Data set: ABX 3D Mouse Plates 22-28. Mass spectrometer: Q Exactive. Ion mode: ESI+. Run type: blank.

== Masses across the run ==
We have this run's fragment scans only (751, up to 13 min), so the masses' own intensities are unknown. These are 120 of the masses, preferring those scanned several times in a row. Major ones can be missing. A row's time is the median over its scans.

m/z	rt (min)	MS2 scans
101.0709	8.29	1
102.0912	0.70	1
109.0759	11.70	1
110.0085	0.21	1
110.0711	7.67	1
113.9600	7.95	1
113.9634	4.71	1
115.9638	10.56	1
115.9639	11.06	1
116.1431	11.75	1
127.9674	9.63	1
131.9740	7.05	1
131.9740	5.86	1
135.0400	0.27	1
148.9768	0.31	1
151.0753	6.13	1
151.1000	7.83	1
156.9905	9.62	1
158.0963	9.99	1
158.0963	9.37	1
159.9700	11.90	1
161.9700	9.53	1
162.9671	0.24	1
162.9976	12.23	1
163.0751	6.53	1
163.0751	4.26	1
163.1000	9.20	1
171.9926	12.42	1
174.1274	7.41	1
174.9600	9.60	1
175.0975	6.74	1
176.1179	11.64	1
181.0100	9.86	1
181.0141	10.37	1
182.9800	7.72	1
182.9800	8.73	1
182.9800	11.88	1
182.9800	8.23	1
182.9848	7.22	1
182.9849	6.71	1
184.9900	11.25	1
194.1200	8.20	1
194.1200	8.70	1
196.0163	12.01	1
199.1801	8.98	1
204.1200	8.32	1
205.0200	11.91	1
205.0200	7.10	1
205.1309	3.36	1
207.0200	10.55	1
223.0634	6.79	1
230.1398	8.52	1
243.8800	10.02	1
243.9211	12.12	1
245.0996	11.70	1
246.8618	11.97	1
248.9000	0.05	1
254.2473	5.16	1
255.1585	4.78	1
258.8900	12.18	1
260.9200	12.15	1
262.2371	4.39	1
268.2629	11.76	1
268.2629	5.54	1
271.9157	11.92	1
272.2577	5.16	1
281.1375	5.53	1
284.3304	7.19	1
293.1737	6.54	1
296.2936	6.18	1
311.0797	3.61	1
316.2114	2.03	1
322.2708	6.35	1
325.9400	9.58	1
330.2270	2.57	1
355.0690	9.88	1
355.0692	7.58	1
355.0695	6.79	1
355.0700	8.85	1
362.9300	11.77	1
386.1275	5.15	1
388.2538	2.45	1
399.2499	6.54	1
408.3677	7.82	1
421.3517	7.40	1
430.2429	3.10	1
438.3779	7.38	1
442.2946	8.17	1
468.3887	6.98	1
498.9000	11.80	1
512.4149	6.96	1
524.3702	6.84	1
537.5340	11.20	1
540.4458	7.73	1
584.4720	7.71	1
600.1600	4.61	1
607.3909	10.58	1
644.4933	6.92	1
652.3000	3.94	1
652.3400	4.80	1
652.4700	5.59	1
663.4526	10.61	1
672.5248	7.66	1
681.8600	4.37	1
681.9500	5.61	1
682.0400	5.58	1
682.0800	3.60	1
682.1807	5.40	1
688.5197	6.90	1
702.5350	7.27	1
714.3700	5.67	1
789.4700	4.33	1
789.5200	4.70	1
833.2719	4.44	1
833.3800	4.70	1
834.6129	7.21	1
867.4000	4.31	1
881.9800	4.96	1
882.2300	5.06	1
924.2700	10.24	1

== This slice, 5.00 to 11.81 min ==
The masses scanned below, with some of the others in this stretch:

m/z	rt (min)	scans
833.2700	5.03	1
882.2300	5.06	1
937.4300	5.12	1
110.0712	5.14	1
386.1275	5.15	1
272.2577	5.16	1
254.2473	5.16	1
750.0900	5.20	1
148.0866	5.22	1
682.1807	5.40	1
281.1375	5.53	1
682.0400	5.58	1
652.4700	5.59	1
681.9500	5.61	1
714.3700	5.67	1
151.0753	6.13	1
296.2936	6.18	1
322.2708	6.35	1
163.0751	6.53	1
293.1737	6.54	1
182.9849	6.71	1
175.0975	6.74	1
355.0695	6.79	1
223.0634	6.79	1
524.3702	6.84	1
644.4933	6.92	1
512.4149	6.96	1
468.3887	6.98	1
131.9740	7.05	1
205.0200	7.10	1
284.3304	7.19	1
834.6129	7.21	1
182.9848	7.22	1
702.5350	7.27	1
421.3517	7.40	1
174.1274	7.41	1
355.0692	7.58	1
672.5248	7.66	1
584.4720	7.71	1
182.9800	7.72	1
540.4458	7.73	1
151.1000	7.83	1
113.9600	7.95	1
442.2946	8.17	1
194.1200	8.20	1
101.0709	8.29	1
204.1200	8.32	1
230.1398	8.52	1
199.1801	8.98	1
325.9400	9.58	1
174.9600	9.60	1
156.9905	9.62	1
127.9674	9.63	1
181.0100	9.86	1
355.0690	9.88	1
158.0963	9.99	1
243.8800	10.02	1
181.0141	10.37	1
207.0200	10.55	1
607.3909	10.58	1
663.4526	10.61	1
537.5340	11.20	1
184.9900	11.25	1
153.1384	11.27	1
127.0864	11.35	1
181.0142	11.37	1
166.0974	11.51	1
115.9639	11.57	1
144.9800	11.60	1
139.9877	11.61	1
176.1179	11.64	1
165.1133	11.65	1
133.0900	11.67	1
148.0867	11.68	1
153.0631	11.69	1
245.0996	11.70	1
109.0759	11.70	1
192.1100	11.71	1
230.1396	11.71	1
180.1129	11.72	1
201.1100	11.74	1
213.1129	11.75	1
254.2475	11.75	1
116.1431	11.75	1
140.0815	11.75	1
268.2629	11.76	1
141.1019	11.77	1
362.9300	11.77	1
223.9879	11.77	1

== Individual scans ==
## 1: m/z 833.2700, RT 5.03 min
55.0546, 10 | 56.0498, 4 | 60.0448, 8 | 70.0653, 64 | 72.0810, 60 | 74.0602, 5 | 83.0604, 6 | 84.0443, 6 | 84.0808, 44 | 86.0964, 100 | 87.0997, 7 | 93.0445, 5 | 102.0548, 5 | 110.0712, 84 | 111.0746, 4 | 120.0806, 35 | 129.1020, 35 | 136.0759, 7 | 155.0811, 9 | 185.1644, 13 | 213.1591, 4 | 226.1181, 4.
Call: By mass alone: 155.0811 C7H11N2O2+, 136.0759 C8H10NO+, 129.1020 C6H13N2O+, 120.0806 C8H10N+, 110.0712 C5H8N3+, 102.0548 C4H8NO2+, 86.0964 C5H12N+, 84.0808 C5H10N+, 84.0443 C4H6NO+, 83.0604 C4H7N2+, 74.0602 C3H8NO+, 72.0810 C4H10N+, 70.0653 C4H8N+. Possible markers: 120.0806 (phenylalanine immonium), 110.0712 (histidine immonium), 86.0964 (leucine or isoleucine immonium). No confident formula. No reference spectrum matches.

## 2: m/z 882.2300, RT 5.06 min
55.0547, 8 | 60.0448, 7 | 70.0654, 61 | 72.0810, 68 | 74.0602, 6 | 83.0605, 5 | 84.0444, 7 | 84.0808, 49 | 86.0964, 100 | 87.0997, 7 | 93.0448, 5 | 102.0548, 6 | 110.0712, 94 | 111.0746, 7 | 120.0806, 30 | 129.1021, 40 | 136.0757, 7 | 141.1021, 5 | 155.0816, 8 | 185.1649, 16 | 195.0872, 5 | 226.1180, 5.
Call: By mass alone: 155.0816 C7H11N2O2+, 136.0757 C8H10NO+, 129.1021 C6H13N2O+, 120.0806 C8H10N+, 110.0712 C5H8N3+, 102.0548 C4H8NO2+, 93.0448 C5H5N2+, 86.0964 C5H12N+, 84.0808 C5H10N+, 84.0444 C4H6NO+, 83.0605 C4H7N2+, 74.0602 C3H8NO+, 72.0810 C4H10N+, 70.0654 C4H8N+. Possible markers: 120.0806 (phenylalanine immonium), 110.0712 (histidine immonium), 86.0964 (leucine or isoleucine immonium). No confident formula. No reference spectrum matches.

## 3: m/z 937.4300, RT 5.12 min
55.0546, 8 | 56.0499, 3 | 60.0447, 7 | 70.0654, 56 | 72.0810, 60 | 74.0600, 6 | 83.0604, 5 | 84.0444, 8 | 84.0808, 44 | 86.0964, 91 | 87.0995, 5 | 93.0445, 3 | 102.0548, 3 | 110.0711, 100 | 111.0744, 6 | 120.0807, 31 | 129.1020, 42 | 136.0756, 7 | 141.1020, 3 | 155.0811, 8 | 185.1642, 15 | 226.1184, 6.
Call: By mass alone: 155.0811 C7H11N2O2+, 136.0756 C8H10NO+, 129.1020 C6H13N2O+, 120.0807 C8H10N+, 110.0711 C5H8N3+, 86.0964 C5H12N+, 84.0808 C5H10N+, 84.0444 C4H6NO+, 83.0604 C4H7N2+, 74.0600 C3H8NO+, 72.0810 C4H10N+, 70.0654 C4H8N+, 60.0447 C2H6NO+. Possible markers: 120.0807 (phenylalanine immonium), 110.0711 (histidine immonium), 86.0964 (leucine or isoleucine immonium). No confident formula. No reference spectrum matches.

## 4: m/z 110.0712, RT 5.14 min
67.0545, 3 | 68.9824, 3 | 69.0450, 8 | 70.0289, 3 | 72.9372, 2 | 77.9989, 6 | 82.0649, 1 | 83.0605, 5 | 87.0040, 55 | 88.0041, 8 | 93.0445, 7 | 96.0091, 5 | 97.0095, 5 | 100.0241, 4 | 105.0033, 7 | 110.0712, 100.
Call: C5H8N3+; most likely C5H7N3 as [M+H]+. No structure assigned.

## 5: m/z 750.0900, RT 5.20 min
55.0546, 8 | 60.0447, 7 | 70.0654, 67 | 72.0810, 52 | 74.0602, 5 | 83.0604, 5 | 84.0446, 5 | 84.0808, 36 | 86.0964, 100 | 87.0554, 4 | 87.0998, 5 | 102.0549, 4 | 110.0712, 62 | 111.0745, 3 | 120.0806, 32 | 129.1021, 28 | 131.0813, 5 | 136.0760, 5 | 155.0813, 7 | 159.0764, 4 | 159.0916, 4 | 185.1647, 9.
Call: By mass alone: 155.0813 C7H11N2O2+, 131.0813 C5H11N2O2+, 129.1021 C6H13N2O+, 120.0806 C8H10N+, 110.0712 C5H8N3+, 86.0964 C5H12N+, 84.0808 C5H10N+, 84.0446 C4H6NO+, 83.0604 C4H7N2+, 74.0602 C3H8NO+, 72.0810 C4H10N+, 70.0654 C4H8N+, 60.0447 C2H6NO+. Possible markers: 120.0806 (phenylalanine immonium), 110.0712 (histidine immonium), 86.0964 (leucine or isoleucine immonium). No confident formula. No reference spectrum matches.

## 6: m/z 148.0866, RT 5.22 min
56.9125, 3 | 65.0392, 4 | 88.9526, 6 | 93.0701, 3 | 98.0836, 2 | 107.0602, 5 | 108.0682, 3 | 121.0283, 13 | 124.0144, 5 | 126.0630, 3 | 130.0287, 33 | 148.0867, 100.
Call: The ion is C8H10N3+. This scan alone may not settle the call.

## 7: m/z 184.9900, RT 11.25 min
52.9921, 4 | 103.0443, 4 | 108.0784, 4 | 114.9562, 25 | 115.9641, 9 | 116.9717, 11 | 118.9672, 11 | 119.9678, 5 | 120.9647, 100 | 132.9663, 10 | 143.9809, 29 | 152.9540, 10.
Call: Reads as inorganic or metal-containing ion.

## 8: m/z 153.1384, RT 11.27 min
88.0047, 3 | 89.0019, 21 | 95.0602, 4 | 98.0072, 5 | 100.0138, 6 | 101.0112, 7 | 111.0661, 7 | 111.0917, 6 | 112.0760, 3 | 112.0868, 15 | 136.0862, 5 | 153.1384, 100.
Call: Ion formula probably C9H17N2+. This scan alone may not settle the call.

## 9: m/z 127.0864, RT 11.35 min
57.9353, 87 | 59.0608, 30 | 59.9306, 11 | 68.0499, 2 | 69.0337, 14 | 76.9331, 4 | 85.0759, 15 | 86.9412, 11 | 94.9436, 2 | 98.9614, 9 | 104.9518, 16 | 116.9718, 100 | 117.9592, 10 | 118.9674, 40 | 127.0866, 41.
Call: C6H11N2O+; most likely C6H10N2O as [M+H]+. No structure assigned. Some main peaks are unassigned, so the spectrum may be mixed.

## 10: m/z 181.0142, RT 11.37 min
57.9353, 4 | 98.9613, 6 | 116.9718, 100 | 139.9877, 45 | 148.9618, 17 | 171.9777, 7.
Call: Reads as inorganic or metal-containing ion.

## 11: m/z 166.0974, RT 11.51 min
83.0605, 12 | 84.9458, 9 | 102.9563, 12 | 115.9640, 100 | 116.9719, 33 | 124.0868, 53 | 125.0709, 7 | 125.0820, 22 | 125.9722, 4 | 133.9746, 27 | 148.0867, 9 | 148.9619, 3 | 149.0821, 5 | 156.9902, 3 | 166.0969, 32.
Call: The ion is C8H12N3O+. This scan alone may not settle the call. Some main peaks are unassigned, so the spectrum may be mixed.

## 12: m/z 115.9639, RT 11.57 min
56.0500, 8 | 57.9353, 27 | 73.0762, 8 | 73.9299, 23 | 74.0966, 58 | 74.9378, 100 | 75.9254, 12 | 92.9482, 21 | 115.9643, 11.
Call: Reads as inorganic or metal-containing ion.

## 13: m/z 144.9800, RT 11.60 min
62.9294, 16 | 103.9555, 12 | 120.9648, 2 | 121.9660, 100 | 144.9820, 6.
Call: Reads as inorganic or metal-containing ion. This scan alone may not settle the call.

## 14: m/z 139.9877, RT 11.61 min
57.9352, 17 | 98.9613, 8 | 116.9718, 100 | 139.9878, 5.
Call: Reads as inorganic or metal-containing ion.

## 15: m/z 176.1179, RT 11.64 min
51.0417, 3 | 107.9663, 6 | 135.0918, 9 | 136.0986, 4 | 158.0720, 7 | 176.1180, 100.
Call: Ion formula probably C10H14N3+.

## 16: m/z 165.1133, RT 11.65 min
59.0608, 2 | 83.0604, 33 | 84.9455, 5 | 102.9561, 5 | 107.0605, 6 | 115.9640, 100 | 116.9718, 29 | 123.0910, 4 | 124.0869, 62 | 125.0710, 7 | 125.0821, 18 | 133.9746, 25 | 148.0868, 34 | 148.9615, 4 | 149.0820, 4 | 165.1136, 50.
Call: Ion formula probably C8H13N4+.

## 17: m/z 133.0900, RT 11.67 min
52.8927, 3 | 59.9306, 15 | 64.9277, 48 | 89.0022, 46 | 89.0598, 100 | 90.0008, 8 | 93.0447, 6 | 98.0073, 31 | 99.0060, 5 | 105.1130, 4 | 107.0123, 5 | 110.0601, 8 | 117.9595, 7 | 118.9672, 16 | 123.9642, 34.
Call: No confident formula. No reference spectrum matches.

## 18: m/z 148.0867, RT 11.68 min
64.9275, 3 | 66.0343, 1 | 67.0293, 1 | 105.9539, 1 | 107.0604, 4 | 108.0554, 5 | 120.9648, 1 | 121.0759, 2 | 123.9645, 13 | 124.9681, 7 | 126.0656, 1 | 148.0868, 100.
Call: Ion formula probably C8H10N3+. May be an in-source fragment.

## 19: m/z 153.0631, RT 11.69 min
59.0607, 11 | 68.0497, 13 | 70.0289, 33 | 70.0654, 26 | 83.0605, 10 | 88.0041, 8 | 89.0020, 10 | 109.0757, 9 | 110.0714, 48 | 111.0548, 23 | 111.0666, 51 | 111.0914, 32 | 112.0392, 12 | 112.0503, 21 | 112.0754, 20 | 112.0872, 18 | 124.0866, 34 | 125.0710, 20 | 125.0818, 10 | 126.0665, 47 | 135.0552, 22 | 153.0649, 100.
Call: By mass alone: 112.0503 C4H6N3O+, 111.0666 C4H7N4+, 111.0548 C5H7N2O+, 83.0605 C4H7N2+, 70.0654 C4H8N+, 70.0289 C3H4NO+, 68.0497 C4H6N+, 59.0607 C2H7N2+. Possible markers: 70.0654 (proline immonium). No confident formula. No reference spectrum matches.

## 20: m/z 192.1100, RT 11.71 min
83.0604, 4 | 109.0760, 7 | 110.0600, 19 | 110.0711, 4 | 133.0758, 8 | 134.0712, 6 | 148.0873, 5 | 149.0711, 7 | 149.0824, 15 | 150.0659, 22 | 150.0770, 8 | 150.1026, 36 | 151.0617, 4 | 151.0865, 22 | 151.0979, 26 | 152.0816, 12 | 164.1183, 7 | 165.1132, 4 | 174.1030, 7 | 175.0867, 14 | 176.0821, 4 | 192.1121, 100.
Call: By mass alone: 151.0979 C7H11N4+, 150.1026 C8H12N3+, 150.0770 C6H8N5+, 149.0824 C7H9N4+, 134.0712 C7H8N3+, 110.0711 C5H8N3+, 110.0600 C6H8NO+, 109.0760 C6H9N2+, 83.0604 C4H7N2+. No confident formula. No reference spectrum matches.

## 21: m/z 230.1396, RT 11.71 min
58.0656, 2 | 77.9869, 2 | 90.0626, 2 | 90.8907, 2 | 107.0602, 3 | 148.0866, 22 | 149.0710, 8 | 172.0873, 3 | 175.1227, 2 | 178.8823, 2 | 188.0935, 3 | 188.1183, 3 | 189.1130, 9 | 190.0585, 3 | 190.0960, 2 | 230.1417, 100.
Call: Losses from the precursor: C3H6 to 188.0935. By mass alone: 148.0866 C8H10N3+, 107.0602 C6H7N2+. No confident formula. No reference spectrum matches.

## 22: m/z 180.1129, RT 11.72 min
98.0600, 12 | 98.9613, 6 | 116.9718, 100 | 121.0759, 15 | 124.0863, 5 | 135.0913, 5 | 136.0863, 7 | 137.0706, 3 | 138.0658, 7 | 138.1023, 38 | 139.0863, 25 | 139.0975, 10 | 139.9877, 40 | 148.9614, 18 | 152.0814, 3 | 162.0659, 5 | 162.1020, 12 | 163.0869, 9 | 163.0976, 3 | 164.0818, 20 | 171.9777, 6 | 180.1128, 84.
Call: C9H14N3O+; most likely C9H13N3O as [M+H]+. No structure assigned.

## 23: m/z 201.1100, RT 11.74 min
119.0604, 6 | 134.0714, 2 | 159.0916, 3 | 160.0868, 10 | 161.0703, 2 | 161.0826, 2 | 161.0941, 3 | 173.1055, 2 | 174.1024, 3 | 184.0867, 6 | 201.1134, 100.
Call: By mass alone: 134.0714 C7H8N3+, 119.0604 C7H7N2+. No confident formula. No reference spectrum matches.

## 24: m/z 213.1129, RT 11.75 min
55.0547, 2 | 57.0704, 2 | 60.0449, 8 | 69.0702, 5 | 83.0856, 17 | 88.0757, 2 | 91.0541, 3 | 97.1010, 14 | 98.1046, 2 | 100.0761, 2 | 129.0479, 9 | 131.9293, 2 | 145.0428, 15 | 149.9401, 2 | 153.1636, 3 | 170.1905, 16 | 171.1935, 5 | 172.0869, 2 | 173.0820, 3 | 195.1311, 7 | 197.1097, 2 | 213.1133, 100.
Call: Reads as inorganic or metal-containing ion. This scan alone may not settle the call.

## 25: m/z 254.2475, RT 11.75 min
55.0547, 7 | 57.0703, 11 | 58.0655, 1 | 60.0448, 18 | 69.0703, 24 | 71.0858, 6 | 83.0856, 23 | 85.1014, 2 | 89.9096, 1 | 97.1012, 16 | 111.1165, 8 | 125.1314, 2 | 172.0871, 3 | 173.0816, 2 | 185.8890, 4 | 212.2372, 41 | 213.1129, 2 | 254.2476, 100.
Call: C16H32NO+; most likely C16H31NO as [M+H]+. No structure assigned.
Annotated peaks: 55.0547 C4H7+; 57.0703 C4H9+; 60.0448 C2H6NO+; 69.0703 C5H9+; 71.0858 C5H11+; 83.0856 C6H11+; 85.1014 C6H13+; 97.1012 C7H13+; 111.1165 C8H15+; 212.2372 C14H30N+ loss of C2H2O; 254.2476 C16H32NO+ precursor

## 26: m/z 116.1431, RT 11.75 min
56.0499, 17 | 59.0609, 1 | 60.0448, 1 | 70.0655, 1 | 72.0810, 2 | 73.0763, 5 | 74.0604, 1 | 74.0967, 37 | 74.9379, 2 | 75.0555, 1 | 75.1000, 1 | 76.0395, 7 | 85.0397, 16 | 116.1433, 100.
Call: C7H18N+; most likely C7H17N as [M+H]+. No structure assigned.

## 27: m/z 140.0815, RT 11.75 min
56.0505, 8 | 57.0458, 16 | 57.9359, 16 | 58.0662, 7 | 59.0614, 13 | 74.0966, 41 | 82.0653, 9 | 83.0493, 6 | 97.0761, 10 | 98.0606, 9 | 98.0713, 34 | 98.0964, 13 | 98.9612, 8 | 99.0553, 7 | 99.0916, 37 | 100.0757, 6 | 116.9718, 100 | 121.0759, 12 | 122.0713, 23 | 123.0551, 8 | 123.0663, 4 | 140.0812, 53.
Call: Losses from the precursor: H2O to 122.0713, C2H2O to 98.0713, HNCO to 97.0761. By mass alone: 123.0551 C6H7N2O+, 122.0713 C6H8N3+, 99.0553 C4H7N2O+, 98.0713 C4H8N3+, 97.0761 C5H9N2+, 83.0493 C5H7O+, 82.0653 C5H8N+. No confident formula. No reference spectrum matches.

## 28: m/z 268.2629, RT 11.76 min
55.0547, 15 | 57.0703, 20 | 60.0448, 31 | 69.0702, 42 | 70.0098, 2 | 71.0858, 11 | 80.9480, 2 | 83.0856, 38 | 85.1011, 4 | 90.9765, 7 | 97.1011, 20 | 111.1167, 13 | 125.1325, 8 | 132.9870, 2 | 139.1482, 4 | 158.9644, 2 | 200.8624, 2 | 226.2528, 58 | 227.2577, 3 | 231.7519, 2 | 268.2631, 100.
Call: Ion formula probably C17H34NO+.
Annotated peaks: 55.0547 C4H7+; 57.0703 C4H9+; 60.0448 C2H6NO+; 69.0702 C5H9+; 71.0858 C5H11+; 83.0856 C6H11+; 85.1011 C6H13+; 97.1011 C7H13+; 111.1167 C8H15+; 125.1325 C9H17+; 139.1482 C10H19+; 226.2528 C15H32N+ loss of C2H2O; 268.2631 C17H34NO+ precursor

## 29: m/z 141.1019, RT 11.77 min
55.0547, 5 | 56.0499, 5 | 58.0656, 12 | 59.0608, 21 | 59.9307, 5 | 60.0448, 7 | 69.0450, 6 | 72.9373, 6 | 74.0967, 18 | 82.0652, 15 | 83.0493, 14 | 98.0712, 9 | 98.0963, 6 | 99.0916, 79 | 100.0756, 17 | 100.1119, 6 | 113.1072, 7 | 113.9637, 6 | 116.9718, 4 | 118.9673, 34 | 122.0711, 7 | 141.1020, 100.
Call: C7H13N2O+; most likely C7H12N2O as [M+H]+. No structure assigned.
Annotated peaks: 55.0547 C4H7+ loss of C3H6N2O; 56.0499 C3H6N+ loss of C4H7NO; 58.0656 C3H8N+ loss of C4H5NO; 59.0608 C2H7N2+ loss of C5H6O; 60.0448 C2H6NO+ loss of C5H7N; 69.0450 C3H5N2+ loss of C4H8O; 74.0967 C4H12N+ loss of C3HNO; 82.0652 C5H8N+ loss of C2H5NO; 83.0493 C5H7O+ loss of C2H6N2; 98.0963 C6H12N+ loss of HNCO; 99.0916 C5H11N2+ loss of C2H2O; 100.0756 C5H10NO+ loss of C2H3N; 113.1072 C6H13N2+ loss of CO; 141.1020 C7H13N2O+ precursor

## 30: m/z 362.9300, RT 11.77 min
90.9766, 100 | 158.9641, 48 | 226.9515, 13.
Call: Reads as salt cluster ion.

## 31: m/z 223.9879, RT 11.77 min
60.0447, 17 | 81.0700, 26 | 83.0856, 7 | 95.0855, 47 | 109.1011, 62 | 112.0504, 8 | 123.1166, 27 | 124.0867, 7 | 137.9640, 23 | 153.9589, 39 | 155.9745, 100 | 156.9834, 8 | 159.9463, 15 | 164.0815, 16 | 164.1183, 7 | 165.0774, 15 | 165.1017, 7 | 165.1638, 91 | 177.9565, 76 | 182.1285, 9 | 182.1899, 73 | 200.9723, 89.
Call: Reads as inorganic or metal-containing ion.

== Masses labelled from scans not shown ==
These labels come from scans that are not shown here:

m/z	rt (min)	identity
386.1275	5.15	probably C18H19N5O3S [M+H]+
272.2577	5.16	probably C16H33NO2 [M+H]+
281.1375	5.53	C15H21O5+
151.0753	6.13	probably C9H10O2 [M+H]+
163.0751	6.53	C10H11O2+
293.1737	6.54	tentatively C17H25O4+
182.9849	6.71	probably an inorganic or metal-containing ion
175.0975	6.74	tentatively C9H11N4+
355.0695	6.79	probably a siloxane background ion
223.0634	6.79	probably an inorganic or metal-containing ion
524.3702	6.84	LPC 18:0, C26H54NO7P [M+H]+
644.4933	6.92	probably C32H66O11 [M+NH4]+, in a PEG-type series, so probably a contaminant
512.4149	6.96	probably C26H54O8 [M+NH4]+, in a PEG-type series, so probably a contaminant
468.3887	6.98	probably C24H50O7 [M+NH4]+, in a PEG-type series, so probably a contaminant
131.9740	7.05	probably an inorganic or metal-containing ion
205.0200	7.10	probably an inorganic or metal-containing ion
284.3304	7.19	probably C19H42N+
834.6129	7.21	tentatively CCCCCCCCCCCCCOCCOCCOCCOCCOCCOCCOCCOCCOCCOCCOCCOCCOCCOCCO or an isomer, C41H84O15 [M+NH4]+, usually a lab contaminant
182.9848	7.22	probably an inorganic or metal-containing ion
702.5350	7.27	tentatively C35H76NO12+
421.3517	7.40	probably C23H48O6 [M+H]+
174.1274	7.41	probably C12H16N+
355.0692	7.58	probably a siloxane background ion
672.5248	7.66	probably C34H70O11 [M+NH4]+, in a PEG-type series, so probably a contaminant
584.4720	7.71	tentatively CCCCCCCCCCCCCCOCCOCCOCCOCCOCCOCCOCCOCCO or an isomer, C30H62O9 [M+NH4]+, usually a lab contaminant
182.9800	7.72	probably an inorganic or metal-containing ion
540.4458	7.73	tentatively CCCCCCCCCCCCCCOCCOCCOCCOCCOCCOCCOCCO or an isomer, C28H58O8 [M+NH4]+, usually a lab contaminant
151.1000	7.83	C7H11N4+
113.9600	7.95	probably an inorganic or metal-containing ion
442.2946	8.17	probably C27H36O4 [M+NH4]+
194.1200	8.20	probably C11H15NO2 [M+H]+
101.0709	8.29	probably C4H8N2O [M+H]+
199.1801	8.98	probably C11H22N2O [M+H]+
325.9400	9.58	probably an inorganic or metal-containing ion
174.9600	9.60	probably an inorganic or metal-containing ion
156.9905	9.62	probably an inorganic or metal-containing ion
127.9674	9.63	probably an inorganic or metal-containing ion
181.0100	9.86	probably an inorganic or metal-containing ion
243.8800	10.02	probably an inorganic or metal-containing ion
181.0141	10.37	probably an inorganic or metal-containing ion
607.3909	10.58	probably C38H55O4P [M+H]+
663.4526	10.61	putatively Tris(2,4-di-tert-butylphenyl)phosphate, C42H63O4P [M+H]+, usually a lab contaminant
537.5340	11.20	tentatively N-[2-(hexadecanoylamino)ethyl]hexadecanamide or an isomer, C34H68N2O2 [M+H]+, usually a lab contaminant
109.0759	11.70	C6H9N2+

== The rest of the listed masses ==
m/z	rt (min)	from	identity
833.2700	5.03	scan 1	unassigned
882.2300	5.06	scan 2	unassigned
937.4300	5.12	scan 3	unassigned
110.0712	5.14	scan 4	probably C5H7N3 [M+H]+
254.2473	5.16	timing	probably [M+H-H2O]+ of the molecule that gives 272.2577 (C16H33NO2)
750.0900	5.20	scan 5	unassigned
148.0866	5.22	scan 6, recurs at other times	probably C8H10N3+ (perhaps background, or a peak's tail)
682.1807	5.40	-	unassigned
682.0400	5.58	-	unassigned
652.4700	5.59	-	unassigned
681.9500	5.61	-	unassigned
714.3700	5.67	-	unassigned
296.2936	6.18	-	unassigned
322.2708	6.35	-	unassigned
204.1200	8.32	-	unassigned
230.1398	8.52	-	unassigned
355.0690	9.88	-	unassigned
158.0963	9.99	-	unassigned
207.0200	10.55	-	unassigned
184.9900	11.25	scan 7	probably an inorganic or metal-containing ion
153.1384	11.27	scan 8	tentatively C9H17N2+
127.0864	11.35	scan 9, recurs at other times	probably C6H10N2O [M+H]+ (the spectrum may be mixed) (perhaps background, or a peak's tail)
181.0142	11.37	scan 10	probably an inorganic or metal-containing ion
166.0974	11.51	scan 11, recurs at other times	probably C8H12N3O+ (the spectrum may be mixed) (perhaps background, or a peak's tail)
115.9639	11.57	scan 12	probably an inorganic or metal-containing ion
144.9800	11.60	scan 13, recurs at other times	probably an inorganic or metal-containing ion (perhaps background, or a peak's tail)
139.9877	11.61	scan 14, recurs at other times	probably an inorganic or metal-containing ion (perhaps background, or a peak's tail)
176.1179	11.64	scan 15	tentatively C10H14N3+
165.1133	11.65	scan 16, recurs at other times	tentatively C8H13N4+ (perhaps background, or a peak's tail)
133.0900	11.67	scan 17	unassigned
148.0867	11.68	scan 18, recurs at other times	tentatively C8H10N3+ (perhaps background, or a peak's tail)
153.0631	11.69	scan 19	unassigned
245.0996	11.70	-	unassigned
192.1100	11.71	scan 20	unassigned
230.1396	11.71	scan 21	unassigned
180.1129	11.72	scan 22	probably C9H13N3O [M+H]+
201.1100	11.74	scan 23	unassigned
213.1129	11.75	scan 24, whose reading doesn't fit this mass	unassigned
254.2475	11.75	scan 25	probably C16H31NO [M+H]+
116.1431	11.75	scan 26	probably C7H17N [M+H]+
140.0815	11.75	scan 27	unassigned
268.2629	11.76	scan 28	tentatively C17H34NO+
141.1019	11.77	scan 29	probably C7H12N2O [M+H]+
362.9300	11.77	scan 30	probably a salt cluster ion
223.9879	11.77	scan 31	probably an inorganic or metal-containing ion

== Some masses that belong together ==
- At 5.16 min, 2 masses probably come from one molecule, C16H33NO2: 272.2577 [M+H]+ and 254.2473 [M+H-H2O]+.